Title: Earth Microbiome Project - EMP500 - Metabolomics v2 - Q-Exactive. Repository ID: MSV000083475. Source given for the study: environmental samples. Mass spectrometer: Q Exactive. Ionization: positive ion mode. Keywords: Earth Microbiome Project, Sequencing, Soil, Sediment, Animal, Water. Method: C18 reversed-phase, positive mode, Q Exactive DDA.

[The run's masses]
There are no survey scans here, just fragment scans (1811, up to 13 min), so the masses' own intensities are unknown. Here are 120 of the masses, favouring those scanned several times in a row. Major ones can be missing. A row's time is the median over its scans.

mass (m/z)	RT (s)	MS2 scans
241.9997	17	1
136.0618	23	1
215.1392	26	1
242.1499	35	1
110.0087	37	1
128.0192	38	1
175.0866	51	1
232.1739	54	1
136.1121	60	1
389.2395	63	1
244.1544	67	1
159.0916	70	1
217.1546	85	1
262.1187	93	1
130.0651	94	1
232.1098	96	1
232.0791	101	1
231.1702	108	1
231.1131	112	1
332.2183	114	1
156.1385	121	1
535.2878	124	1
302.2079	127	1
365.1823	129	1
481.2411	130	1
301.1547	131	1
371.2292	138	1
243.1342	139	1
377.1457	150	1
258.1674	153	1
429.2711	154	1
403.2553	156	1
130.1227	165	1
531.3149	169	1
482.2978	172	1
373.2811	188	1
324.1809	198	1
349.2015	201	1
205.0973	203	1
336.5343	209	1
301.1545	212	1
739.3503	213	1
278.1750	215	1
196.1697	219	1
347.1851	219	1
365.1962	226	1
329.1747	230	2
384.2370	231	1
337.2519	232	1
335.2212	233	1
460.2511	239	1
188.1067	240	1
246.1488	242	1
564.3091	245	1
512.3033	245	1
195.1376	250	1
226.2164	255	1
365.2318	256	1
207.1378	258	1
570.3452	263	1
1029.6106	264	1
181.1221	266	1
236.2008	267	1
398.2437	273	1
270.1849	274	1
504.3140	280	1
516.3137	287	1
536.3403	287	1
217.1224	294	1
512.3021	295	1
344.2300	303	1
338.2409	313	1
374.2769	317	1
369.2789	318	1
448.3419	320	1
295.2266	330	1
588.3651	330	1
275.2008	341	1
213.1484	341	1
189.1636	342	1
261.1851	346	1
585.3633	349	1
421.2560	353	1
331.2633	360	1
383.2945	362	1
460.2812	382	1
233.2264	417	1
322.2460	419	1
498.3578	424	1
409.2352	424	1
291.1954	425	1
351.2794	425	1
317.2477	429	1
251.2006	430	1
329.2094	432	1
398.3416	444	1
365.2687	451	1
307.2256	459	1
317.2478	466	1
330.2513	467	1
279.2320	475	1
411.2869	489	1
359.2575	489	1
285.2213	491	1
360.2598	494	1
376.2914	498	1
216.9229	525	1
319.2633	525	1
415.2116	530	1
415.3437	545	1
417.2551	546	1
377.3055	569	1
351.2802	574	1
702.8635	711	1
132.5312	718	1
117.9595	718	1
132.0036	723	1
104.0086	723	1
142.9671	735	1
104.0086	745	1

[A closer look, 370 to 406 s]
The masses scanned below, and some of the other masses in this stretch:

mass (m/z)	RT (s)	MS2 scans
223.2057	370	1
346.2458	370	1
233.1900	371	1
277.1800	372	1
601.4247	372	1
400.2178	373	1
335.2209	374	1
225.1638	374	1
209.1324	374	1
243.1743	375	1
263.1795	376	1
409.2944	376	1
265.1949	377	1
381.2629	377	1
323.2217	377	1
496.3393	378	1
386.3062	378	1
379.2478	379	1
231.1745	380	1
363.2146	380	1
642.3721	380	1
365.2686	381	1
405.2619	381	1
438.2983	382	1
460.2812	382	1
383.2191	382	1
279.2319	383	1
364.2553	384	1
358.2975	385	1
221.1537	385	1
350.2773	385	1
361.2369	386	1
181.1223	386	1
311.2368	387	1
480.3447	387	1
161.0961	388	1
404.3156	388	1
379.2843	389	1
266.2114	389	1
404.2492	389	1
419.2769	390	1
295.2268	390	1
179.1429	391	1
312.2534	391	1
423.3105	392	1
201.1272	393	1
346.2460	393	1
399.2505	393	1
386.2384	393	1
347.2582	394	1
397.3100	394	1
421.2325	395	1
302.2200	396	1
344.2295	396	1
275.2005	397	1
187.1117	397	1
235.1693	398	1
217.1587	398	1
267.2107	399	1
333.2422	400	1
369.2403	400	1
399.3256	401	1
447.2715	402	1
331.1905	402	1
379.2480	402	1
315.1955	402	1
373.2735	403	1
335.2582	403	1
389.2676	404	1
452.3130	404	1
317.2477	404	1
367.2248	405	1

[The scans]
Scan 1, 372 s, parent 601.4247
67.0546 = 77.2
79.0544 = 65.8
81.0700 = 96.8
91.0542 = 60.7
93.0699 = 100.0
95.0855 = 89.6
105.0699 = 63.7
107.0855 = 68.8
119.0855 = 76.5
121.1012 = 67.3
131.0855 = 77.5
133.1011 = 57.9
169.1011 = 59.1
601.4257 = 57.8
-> The ion is C40H57O4+. Estimated probability 0.95.
Fragment ions: 601.4257 = C40H57O4+ precursor | 169.1011 = C13H13+ | 121.1012 = C9H13+ | 119.0855 = C9H11+ | 107.0855 = C8H11+ | 105.0699 = C8H9+ | 95.0855 = C7H11+ | 93.0699 = C7H9+ | 91.0542 = C7H7+ | 81.0700 = C6H9+ | 79.0544 = C6H7+ | 67.0546 = C5H7+

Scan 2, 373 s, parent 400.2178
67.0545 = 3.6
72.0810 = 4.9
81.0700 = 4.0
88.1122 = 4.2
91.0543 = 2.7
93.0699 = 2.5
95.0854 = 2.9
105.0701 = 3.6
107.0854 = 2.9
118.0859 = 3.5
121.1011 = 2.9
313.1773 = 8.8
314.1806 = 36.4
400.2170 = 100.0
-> Best ion formula, uncertain: C16H34NO10+. The call may need more than this one scan. Estimated probability 0.62.
Fragment ions: 400.2170 = C16H34NO10+ precursor | 314.1806 = C12H28NO8+ | 121.1011 = C9H13+ | 107.0854 = C8H11+ | 105.0701 = C8H9+ | 95.0854 = C7H11+ | 93.0699 = C7H9+ | 91.0543 = C7H7+ | 81.0700 = C6H9+ | 67.0545 = C5H7+

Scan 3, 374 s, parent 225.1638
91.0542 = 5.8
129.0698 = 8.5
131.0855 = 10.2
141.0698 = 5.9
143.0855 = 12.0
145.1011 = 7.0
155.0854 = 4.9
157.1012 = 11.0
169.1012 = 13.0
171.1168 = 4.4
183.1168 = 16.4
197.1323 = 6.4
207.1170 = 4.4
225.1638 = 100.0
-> The ion is C17H21+. Estimated probability 1.00.
Fragment ions: 225.1638 = C17H21+ precursor | 197.1323 = C15H17+ | 183.1168 = C14H15+ | 171.1168 = C13H15+ | 169.1012 = C13H13+ | 157.1012 = C12H13+ | 155.0854 = C12H11+ | 143.0855 = C11H11+ | 141.0698 = C11H9+ | 129.0698 = C10H9+ | 91.0542 = C7H7+

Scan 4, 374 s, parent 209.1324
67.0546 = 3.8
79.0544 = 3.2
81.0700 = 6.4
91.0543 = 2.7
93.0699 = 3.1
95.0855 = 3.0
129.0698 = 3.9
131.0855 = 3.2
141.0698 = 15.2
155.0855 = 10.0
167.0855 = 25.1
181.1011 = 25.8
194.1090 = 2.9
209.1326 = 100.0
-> The ion is C16H17+. Estimated probability 0.99.
Fragment ions: 209.1326 = C16H17+ precursor | 194.1090 = C15H14+• | 181.1011 = C14H13+ | 167.0855 = C13H11+ | 155.0855 = C12H11+ | 141.0698 = C11H9+ | 129.0698 = C10H9+ | 95.0855 = C7H11+ | 93.0699 = C7H9+ | 91.0543 = C7H7+ | 81.0700 = C6H9+ | 79.0544 = C6H7+ | 67.0546 = C5H7+

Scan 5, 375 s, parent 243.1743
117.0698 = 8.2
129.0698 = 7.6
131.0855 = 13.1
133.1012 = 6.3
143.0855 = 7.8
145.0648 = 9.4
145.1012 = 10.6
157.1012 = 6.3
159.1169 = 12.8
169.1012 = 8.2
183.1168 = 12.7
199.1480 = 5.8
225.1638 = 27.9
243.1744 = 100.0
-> The ion is C17H23O+. Estimated probability 0.99.
Fragment ions: 243.1744 = C17H23O+ precursor | 225.1638 = C17H21+ | 199.1480 = C15H19+ | 183.1168 = C14H15+ | 169.1012 = C13H13+ | 159.1169 = C12H15+ | 157.1012 = C12H13+ | 145.0648 = C10H9O+ | 143.0855 = C11H11+ | 129.0698 = C10H9+ | 117.0698 = C9H9+

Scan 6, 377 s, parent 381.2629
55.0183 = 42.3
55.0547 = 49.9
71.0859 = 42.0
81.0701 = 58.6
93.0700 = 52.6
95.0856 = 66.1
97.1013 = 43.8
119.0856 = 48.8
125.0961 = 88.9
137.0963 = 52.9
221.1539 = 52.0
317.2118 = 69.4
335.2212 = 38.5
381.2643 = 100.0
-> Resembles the [M+H-H2O]+ spectrum of FA 18:3;O2 (m/z 293.2111); the precursor differs by +C4H8O2. That gives C22H37O5+. The link is tentative.
Fragment ions: 381.2643 = C22H37O5+ precursor | 221.1539 = C14H21O2+ | 137.0963 = C9H13O+ | 125.0961 = C8H13O+ | 119.0856 = C9H11+ | 97.1013 = C7H13+ | 95.0856 = C7H11+ | 93.0700 = C7H9+ | 81.0701 = C6H9+ | 55.0547 = C4H7+ | 55.0183 = C3H3O+

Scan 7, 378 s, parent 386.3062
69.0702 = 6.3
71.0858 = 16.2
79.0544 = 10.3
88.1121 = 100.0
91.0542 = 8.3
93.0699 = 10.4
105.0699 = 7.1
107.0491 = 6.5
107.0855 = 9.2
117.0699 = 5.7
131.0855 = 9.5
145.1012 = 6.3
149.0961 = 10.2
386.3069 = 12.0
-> Best ion formula, uncertain: C25H40NO2+. Estimated probability 0.70.
Fragment ions: 386.3069 = C25H40NO2+ precursor | 149.0961 = C10H13O+ | 117.0699 = C9H9+ | 107.0855 = C8H11+ | 107.0491 = C7H7O+ | 105.0699 = C8H9+ | 93.0699 = C7H9+ | 91.0542 = C7H7+ | 88.1121 = C5H14N+ | 79.0544 = C6H7+ | 71.0858 = C5H11+ | 69.0702 = C5H9+

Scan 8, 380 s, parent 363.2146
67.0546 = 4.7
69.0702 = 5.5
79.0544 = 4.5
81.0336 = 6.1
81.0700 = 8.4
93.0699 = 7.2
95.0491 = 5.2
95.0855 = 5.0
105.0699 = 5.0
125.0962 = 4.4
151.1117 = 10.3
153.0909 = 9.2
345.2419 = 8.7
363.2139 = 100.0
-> The ion is C19H32NaO5+. Another ion of the same compound would help confirm this. Estimated probability 0.95.
Fragment ions: 363.2139 = C19H32NaO5+ precursor | 153.0909 = C9H13O2+ | 151.1117 = C10H15O+ | 125.0962 = C8H13O+ | 105.0699 = C8H9+ | 95.0855 = C7H11+ | 95.0491 = C6H7O+ | 93.0699 = C7H9+ | 81.0700 = C6H9+ | 81.0336 = C5H5O+ | 79.0544 = C6H7+ | 69.0702 = C5H9+ | 67.0546 = C5H7+

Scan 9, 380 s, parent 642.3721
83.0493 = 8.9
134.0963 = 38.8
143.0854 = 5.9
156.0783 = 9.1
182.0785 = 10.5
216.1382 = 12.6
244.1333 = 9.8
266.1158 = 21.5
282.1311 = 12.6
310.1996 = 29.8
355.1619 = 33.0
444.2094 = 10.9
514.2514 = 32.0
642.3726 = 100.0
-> Small ions: 143.0854 C11H11+, 134.0963 C9H12N+, 83.0493 C5H7O+.

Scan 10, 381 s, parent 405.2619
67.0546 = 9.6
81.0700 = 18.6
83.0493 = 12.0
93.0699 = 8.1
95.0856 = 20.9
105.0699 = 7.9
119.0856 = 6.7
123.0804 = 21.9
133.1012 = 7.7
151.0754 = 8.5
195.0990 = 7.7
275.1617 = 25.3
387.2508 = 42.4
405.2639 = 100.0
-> Precursor loses H2O to 387.2508. Small ions: 151.0754 C9H11O2+, 123.0804 C8H11O+, 119.0856 C9H11+, 105.0699 C8H9+, 95.0856 C7H11+, 93.0699 C7H9+, 83.0493 C5H7O+, 81.0700 C6H9+, 67.0546 C5H7+. Formula candidates: C22H38NaO5+, score 0.26.

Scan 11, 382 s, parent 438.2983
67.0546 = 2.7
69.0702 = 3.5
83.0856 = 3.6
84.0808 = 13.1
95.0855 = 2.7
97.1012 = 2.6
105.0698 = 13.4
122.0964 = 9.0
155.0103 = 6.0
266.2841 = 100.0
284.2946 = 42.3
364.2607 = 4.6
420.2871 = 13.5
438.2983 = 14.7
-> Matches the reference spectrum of LPE O-16:1: C21H44NO6P, ion [M+H]+. (ether lysophosphatidylethanolamine).
Fragment ions: 438.2983 = C21H45NO6P+ precursor | 420.2871 = C21H43NO5P+ | 364.2607 = C18H39NO4P+ | 284.2946 = C18H38NO+ | 266.2841 = C18H36N+ | 155.0103 = C3H8O5P+ | 97.1012 = C7H13+ | 95.0855 = C7H11+ | 84.0808 = C5H10N+ | 83.0856 = C6H11+

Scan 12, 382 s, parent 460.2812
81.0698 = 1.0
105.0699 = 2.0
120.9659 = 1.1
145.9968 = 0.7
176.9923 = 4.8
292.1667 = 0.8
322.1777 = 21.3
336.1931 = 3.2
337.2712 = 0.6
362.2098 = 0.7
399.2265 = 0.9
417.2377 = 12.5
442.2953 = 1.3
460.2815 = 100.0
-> Comes out with scan 11, and the two masses fit one molecule, C21H44NO6P, as [M+H]+ there and [M+Na]+ here. So this ion is probably C21H44NNaO6P+.
Fragment ions: 460.2815 = C21H44NNaO6P+ precursor | 417.2377 = C19H39NaO6P+ | 399.2265 = C19H37NaO5P+ | 336.1931 = C15H31NO5P+ | 322.1777 = C14H29NO5P+ | 176.9923 = C3H7NaO5P+ | 105.0699 = C8H9+ | 81.0698 = C6H9+

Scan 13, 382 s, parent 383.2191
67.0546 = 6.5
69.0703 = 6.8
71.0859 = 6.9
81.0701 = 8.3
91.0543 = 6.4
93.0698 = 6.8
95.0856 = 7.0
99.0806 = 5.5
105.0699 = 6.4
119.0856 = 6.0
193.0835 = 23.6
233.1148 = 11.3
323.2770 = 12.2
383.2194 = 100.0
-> Likely formula C22H32O4 ([M+Na]+, ion C22H32NaO4+). Estimated probability 0.98.
Fragment ions: 383.2194 = C22H32NaO4+ precursor | 233.1148 = C12H18NaO3+ | 193.0835 = C9H14NaO3+ | 119.0856 = C9H11+ | 105.0699 = C8H9+ | 99.0806 = C6H11O+ | 95.0856 = C7H11+ | 93.0698 = C7H9+ | 91.0543 = C7H7+ | 81.0701 = C6H9+ | 71.0859 = C5H11+ | 69.0703 = C5H9+ | 67.0546 = C5H7+

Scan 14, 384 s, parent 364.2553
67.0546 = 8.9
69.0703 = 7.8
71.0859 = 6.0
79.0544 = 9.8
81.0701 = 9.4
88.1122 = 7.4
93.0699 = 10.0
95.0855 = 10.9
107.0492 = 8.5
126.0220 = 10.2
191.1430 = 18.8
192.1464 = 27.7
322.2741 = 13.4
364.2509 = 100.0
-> Best ion formula, uncertain: C22H35O4+. What was isolated is the M+1 isotope of that ion. Estimated probability 0.75.

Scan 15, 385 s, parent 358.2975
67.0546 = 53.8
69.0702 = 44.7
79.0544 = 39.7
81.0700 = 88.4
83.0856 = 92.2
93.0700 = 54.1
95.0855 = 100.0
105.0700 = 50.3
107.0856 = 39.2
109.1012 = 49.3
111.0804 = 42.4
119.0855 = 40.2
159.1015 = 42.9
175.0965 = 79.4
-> Small ions: 119.0855 C9H11+, 111.0804 C7H11O+, 109.1012 C8H13+, 107.0856 C8H11+, 105.0700 C8H9+, 95.0855 C7H11+, 93.0700 C7H9+, 83.0856 C6H11+, 81.0700 C6H9+, 79.0544 C6H7+, 69.0702 C5H9+, 67.0546 C5H7+.

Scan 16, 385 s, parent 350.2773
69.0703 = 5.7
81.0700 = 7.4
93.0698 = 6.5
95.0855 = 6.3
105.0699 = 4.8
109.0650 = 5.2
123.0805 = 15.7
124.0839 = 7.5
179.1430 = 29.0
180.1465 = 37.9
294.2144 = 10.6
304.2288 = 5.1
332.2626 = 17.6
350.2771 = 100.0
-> Best ion formula, uncertain: C22H37O3+. What was isolated is the M+1 isotope of that ion. Estimated probability 0.75.

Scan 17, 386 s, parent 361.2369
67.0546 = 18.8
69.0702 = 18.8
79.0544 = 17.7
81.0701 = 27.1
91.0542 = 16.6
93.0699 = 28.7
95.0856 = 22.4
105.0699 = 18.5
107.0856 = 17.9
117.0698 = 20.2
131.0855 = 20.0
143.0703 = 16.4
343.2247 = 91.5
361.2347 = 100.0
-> Small ions: 143.0703 C7H11O3+, 117.0698 C9H9+, 107.0856 C8H11+, 105.0699 C8H9+, 95.0856 C7H11+, 93.0699 C7H9+, 91.0542 C7H7+, 81.0701 C6H9+, 79.0544 C6H7+, 69.0702 C5H9+, 67.0546 C5H7+.

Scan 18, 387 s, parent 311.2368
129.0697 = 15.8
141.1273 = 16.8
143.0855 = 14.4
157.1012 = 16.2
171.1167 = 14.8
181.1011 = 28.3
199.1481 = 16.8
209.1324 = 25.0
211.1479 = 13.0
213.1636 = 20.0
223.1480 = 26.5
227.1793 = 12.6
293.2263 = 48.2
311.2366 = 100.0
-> Tentatively the lipid FA 22:6 (C22H32O2, [M+H-H2O]+). Estimated probability 0.62.
Fragment ions: 311.2366 = C22H31O+ precursor | 293.2263 = C22H29+ | 227.1793 = C17H23+ | 223.1480 = C17H19+ | 213.1636 = C16H21+ | 211.1479 = C16H19+ | 209.1324 = C16H17+ | 199.1481 = C15H19+ | 181.1011 = C14H13+ | 171.1167 = C13H15+ | 157.1012 = C12H13+ | 143.0855 = C11H11+ | 141.1273 = C9H17O+ | 129.0697 = C10H9+

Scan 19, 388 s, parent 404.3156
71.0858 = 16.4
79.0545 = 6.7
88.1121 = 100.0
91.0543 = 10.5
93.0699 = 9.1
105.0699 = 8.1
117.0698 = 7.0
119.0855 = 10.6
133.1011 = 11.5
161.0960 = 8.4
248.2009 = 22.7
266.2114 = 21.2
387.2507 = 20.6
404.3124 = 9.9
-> Likely formula C25H41NO3 ([M+H]+, ion C25H42NO3+). Estimated probability 0.82.
Fragment ions: 404.3124 = C25H42NO3+ precursor | 266.2114 = C16H28NO2+ | 248.2009 = C16H26NO+ | 161.0960 = C11H13O+ | 119.0855 = C9H11+ | 117.0698 = C9H9+ | 105.0699 = C8H9+ | 93.0699 = C7H9+ | 91.0543 = C7H7+ | 88.1121 = C5H14N+ | 79.0545 = C6H7+ | 71.0858 = C5H11+

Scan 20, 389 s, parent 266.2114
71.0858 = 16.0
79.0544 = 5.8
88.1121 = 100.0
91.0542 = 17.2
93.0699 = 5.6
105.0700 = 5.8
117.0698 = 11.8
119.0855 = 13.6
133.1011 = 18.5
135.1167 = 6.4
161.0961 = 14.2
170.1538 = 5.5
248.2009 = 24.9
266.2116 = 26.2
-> The ion is C16H28NO2+. Estimated probability 0.98.
Fragment ions: 266.2116 = C16H28NO2+ precursor | 248.2009 = C16H26NO+ | 170.1538 = C10H20NO+ | 135.1167 = C10H15+ | 119.0855 = C9H11+ | 117.0698 = C9H9+ | 105.0700 = C8H9+ | 93.0699 = C7H9+ | 91.0542 = C7H7+ | 88.1121 = C5H14N+ | 79.0544 = C6H7+ | 71.0858 = C5H11+

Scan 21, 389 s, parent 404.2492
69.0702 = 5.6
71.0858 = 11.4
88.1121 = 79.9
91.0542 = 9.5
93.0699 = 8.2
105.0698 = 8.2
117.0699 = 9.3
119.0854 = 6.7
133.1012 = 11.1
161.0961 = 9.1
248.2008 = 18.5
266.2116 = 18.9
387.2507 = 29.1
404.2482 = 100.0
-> Small ions: 119.0854 C9H11+, 117.0699 C9H9+, 105.0698 C8H9+, 93.0699 C7H9+, 91.0542 C7H7+, 88.1121 C5H14N+, 71.0858 C5H11+, 69.0702 C5H9+.

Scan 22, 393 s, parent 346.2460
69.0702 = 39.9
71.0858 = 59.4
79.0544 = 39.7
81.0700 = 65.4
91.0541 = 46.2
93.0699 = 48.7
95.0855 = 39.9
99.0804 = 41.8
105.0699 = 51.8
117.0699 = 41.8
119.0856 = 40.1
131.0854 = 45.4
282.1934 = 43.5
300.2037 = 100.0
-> The ion is C22H33O3+. What was isolated is the M+1 isotope of that ion. Estimated probability 0.97.

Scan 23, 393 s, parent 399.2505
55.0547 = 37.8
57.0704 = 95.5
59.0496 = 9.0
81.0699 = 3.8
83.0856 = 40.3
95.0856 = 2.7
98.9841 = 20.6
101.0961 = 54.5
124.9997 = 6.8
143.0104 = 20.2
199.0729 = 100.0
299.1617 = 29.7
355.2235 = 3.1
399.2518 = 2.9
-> Tri(butoxyethyl)phosphate, CCCCOCCOP(=O)(OCCOCCCC)OCCOCCCC; C18H39O7P, [M+H]+. No standard was run. Estimated probability 0.97. Likely class: Organic phosphoric acids and derivatives.
Fragment ions: 399.2518 = C18H40O7P+ precursor | 299.1617 = C12H28O6P+ from *OP(=O)(OCCOCCCC)OCCOCCCC | 199.0729 = C6H16O5P+ | 143.0104 = C2H8O5P+ | 124.9997 = C2H6O4P+ | 101.0961 = C6H13O+ from *CCOCCCC | 98.9841 = H4O4P+ | 83.0856 = C6H11+ | 59.0496 = C3H7O+ | 57.0704 = C4H9+ from *CCCC | 55.0547 = C4H7+
Ranked candidates for C18H39O7P [M+H]+: Tri(butoxyethyl)phosphate, CCCCOCCOP(=O)(OCCOCCCC)OCCOCCCC (97%) | none of these (3%)

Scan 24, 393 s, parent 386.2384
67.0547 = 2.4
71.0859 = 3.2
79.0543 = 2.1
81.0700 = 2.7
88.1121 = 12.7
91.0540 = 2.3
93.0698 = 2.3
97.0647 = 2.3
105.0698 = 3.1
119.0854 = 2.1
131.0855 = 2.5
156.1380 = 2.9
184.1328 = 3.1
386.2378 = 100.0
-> Best ion formula, uncertain: C16H36NO9+. The call may need more than this one scan. Estimated probability 0.54.
Fragment ions: 386.2378 = C16H36NO9+ precursor | 184.1328 = C10H18NO2+ | 156.1380 = C9H18NO+ | 119.0854 = C9H11+ | 105.0698 = C8H9+ | 97.0647 = C6H9O+ | 93.0698 = C7H9+ | 91.0540 = C7H7+ | 81.0700 = C6H9+ | 79.0543 = C6H7+ | 71.0859 = C5H11+ | 67.0547 = C5H7+

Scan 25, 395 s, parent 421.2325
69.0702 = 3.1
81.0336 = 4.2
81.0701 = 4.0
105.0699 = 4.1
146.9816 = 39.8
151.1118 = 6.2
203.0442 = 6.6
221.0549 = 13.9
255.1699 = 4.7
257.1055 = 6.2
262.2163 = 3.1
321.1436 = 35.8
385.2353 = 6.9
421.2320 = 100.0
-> Elutes with scan 23, and the two masses fit one molecule, C18H39O7P, as [M+H]+ there and [M+Na]+ here. [M+Na]+ of C18H39O7P, probably Tri(butoxyethyl)phosphate, CCCCOCCOP(=O)(OCCOCCCC)OCCOCCCC. Estimated probability 0.80. Likely class: Organic phosphoric acids and derivatives.
Fragment ions: 421.2320 = C18H39NaO7P+ precursor | 385.2353 = C17H38O7P+ | 321.1436 = C12H27NaO6P+ | 221.0549 = C6H15NaO5P+ | 203.0442 = C6H13NaO4P+ | 151.1118 = C10H15O+ | 146.9816 = C2H5NaO4P+ | 105.0699 = C8H9+ | 81.0701 = C6H9+ | 81.0336 = C5H5O+ | 69.0702 = C5H9+
Ranked candidates for C18H39O7P [M+Na]+: Tri(butoxyethyl)phosphate, CCCCOCCOP(=O)(OCCOCCCC)OCCOCCCC (80%) | tris[2-(2-methylpropoxy)ethyl] phosphate, CC(C)COCCOP(=O)(OCCOCC(C)C)OCCOCC(C)C (5%) | none of these (15%)

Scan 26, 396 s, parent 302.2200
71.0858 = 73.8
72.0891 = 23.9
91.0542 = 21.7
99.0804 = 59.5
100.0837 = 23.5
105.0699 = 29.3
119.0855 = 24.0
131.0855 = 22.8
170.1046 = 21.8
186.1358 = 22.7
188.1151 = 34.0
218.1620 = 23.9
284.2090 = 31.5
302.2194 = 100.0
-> The ion is C20H29O2+. What was isolated is the M+1 isotope of that ion. Estimated probability 0.95.

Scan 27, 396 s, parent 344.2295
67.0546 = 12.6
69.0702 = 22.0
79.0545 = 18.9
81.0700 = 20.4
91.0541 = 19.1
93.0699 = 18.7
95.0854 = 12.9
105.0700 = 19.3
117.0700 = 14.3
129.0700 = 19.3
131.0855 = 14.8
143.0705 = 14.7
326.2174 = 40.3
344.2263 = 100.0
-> Best ion formula, uncertain: C22H31O3+. What was isolated is the M+1 isotope of that ion. Estimated probability 0.76.

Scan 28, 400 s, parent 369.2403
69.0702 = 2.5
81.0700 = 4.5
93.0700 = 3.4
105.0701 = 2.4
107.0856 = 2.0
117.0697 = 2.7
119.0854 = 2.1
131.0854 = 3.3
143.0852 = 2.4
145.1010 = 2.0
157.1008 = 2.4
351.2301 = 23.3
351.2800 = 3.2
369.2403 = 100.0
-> Likely formula C22H34O3 ([M+Na]+, ion C22H34NaO3+). Estimated probability 0.88.
Fragment ions: 369.2403 = C22H34NaO3+ precursor | 351.2301 = C22H32NaO2+ | 157.1008 = C12H13+ | 143.0852 = C11H11+ | 119.0854 = C9H11+ | 117.0697 = C9H9+ | 107.0856 = C8H11+ | 105.0701 = C8H9+ | 93.0700 = C7H9+ | 81.0700 = C6H9+ | 69.0702 = C5H9+

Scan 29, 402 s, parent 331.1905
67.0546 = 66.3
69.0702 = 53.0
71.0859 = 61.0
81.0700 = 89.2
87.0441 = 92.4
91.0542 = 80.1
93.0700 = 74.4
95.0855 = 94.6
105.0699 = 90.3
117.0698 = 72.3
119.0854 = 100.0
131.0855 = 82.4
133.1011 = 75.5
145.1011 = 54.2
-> The ion is C20H27O4+. A better scan would help confirm this. Estimated probability 0.98.
Fragment ions: 119.0854 = C9H11+ | 117.0698 = C9H9+ | 105.0699 = C8H9+ | 95.0855 = C7H11+ | 93.0700 = C7H9+ | 91.0542 = C7H7+ | 87.0441 = C4H7O2+ | 81.0700 = C6H9+ | 71.0859 = C5H11+ | 69.0702 = C5H9+ | 67.0546 = C5H7+

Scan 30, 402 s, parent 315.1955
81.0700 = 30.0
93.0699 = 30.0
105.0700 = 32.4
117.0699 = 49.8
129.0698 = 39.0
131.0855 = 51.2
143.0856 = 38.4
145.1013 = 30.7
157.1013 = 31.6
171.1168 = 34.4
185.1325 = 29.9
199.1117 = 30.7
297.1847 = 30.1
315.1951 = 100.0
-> The ion is C20H27O3+. A better scan would help confirm this. Estimated probability 0.98.
Fragment ions: 315.1951 = C20H27O3+ precursor | 297.1847 = C20H25O2+ | 199.1117 = C14H15O+ | 185.1325 = C14H17+ | 171.1168 = C13H15+ | 157.1013 = C12H13+ | 143.0856 = C11H11+ | 129.0698 = C10H9+ | 117.0699 = C9H9+ | 105.0700 = C8H9+ | 93.0699 = C7H9+ | 81.0700 = C6H9+

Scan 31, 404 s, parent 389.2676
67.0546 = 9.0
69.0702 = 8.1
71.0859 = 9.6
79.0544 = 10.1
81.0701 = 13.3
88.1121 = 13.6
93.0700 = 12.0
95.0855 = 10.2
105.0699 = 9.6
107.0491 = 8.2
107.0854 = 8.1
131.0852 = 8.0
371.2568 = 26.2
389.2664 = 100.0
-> Best ion formula, uncertain: C24H37O4+. A better scan would help confirm this. Estimated probability 0.89.
Fragment ions: 389.2664 = C24H37O4+ precursor | 107.0854 = C8H11+ | 107.0491 = C7H7O+ | 105.0699 = C8H9+ | 95.0855 = C7H11+ | 93.0700 = C7H9+ | 81.0701 = C6H9+ | 79.0544 = C6H7+ | 71.0859 = C5H11+ | 69.0702 = C5H9+ | 67.0546 = C5H7+

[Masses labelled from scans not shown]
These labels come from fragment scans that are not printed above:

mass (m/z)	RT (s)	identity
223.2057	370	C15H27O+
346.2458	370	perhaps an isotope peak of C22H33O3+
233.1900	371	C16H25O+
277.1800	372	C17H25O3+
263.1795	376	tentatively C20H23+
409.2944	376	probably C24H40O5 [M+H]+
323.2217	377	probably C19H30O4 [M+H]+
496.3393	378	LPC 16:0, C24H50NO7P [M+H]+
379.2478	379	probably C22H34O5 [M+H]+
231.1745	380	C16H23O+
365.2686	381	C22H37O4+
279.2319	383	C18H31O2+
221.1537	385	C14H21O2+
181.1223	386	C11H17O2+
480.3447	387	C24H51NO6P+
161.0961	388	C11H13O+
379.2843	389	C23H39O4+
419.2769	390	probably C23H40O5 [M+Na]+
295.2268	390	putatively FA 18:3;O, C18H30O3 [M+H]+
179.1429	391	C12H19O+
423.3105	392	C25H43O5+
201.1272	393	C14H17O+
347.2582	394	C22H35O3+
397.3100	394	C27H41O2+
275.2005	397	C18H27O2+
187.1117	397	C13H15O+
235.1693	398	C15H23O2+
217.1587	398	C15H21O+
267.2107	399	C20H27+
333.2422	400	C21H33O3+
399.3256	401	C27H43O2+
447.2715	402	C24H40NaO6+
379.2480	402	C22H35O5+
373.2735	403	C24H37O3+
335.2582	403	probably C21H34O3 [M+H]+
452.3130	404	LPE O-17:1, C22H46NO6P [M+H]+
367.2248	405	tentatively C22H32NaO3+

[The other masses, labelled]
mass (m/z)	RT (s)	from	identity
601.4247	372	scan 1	C40H57O4+
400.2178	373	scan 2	tentatively C16H34NO10+
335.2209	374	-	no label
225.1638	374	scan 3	C17H21+
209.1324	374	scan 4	C16H17+
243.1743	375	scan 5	C17H23O+
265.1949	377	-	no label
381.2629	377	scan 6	C22H37O5+
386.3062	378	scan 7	tentatively C25H40NO2+
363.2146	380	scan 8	probably C19H32NaO5+
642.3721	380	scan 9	no label
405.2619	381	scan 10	no label
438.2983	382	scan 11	putatively LPE O-16:1, C21H44NO6P [M+H]+
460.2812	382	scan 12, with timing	probably [M+Na]+ of the molecule that gives 438.2983 (putatively LPE O-16:1)
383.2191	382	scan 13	probably C22H32O4 [M+Na]+
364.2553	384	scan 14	perhaps an isotope peak of C22H35O4+
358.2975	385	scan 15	no label
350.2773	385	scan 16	perhaps an isotope peak of C22H37O3+
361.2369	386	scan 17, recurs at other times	no label (perhaps background, or a peak's tail)
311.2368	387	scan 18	tentatively FA 22:6, C22H32O2 [M+H-H2O]+
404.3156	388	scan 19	probably C25H41NO3 [M+H]+
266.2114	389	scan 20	C16H28NO2+
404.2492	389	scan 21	no label
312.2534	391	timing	probably [M+NH4]+ of the molecule that gives 295.2268 (putatively FA 18:3;O)
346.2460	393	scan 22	perhaps an isotope peak of C22H33O3+
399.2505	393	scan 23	Tri(butoxyethyl)phosphate, C18H39O7P [M+H]+, usually a lab contaminant
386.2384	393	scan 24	tentatively C16H36NO9+
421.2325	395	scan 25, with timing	probably [M+Na]+ of the molecule that gives 399.2505 (Tri(butoxyethyl)phosphate), usually a lab contaminant
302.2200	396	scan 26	perhaps an isotope peak of C20H29O2+
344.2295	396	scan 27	perhaps an isotope peak of C22H31O3+
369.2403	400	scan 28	probably C22H34O3 [M+Na]+
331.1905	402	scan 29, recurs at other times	probably C20H27O4+ (perhaps background, or a peak's tail)
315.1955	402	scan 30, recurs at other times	probably C20H27O3+ (perhaps background, or a peak's tail)
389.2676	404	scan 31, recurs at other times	tentatively C24H37O4+ (perhaps background, or a peak's tail)
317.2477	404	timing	probably [M+H-H2O]+ of the molecule that gives 335.2582 (C21H34O3)

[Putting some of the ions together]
- At 382 s, 2 masses probably come from one molecule, putatively LPE O-16:1 (C21H44NO6P): 438.2983 [M+H]+ and 460.2812 [M+Na]+.
- At 390 s, 2 masses probably come from one molecule, putatively FA 18:3;O (C18H30O3): 295.2268 [M+H]+ and 312.2534 [M+NH4]+.
- At 393 s, 2 masses probably come from one molecule, Tri(butoxyethyl)phosphate (C18H39O7P), usually a lab contaminant: 399.2505 [M+H]+ and 421.2325 [M+Na]+.
- At 403 s, 2 masses probably come from one molecule, C21H34O3: 335.2582 [M+H]+ and 317.2477 [M+H-H2O]+.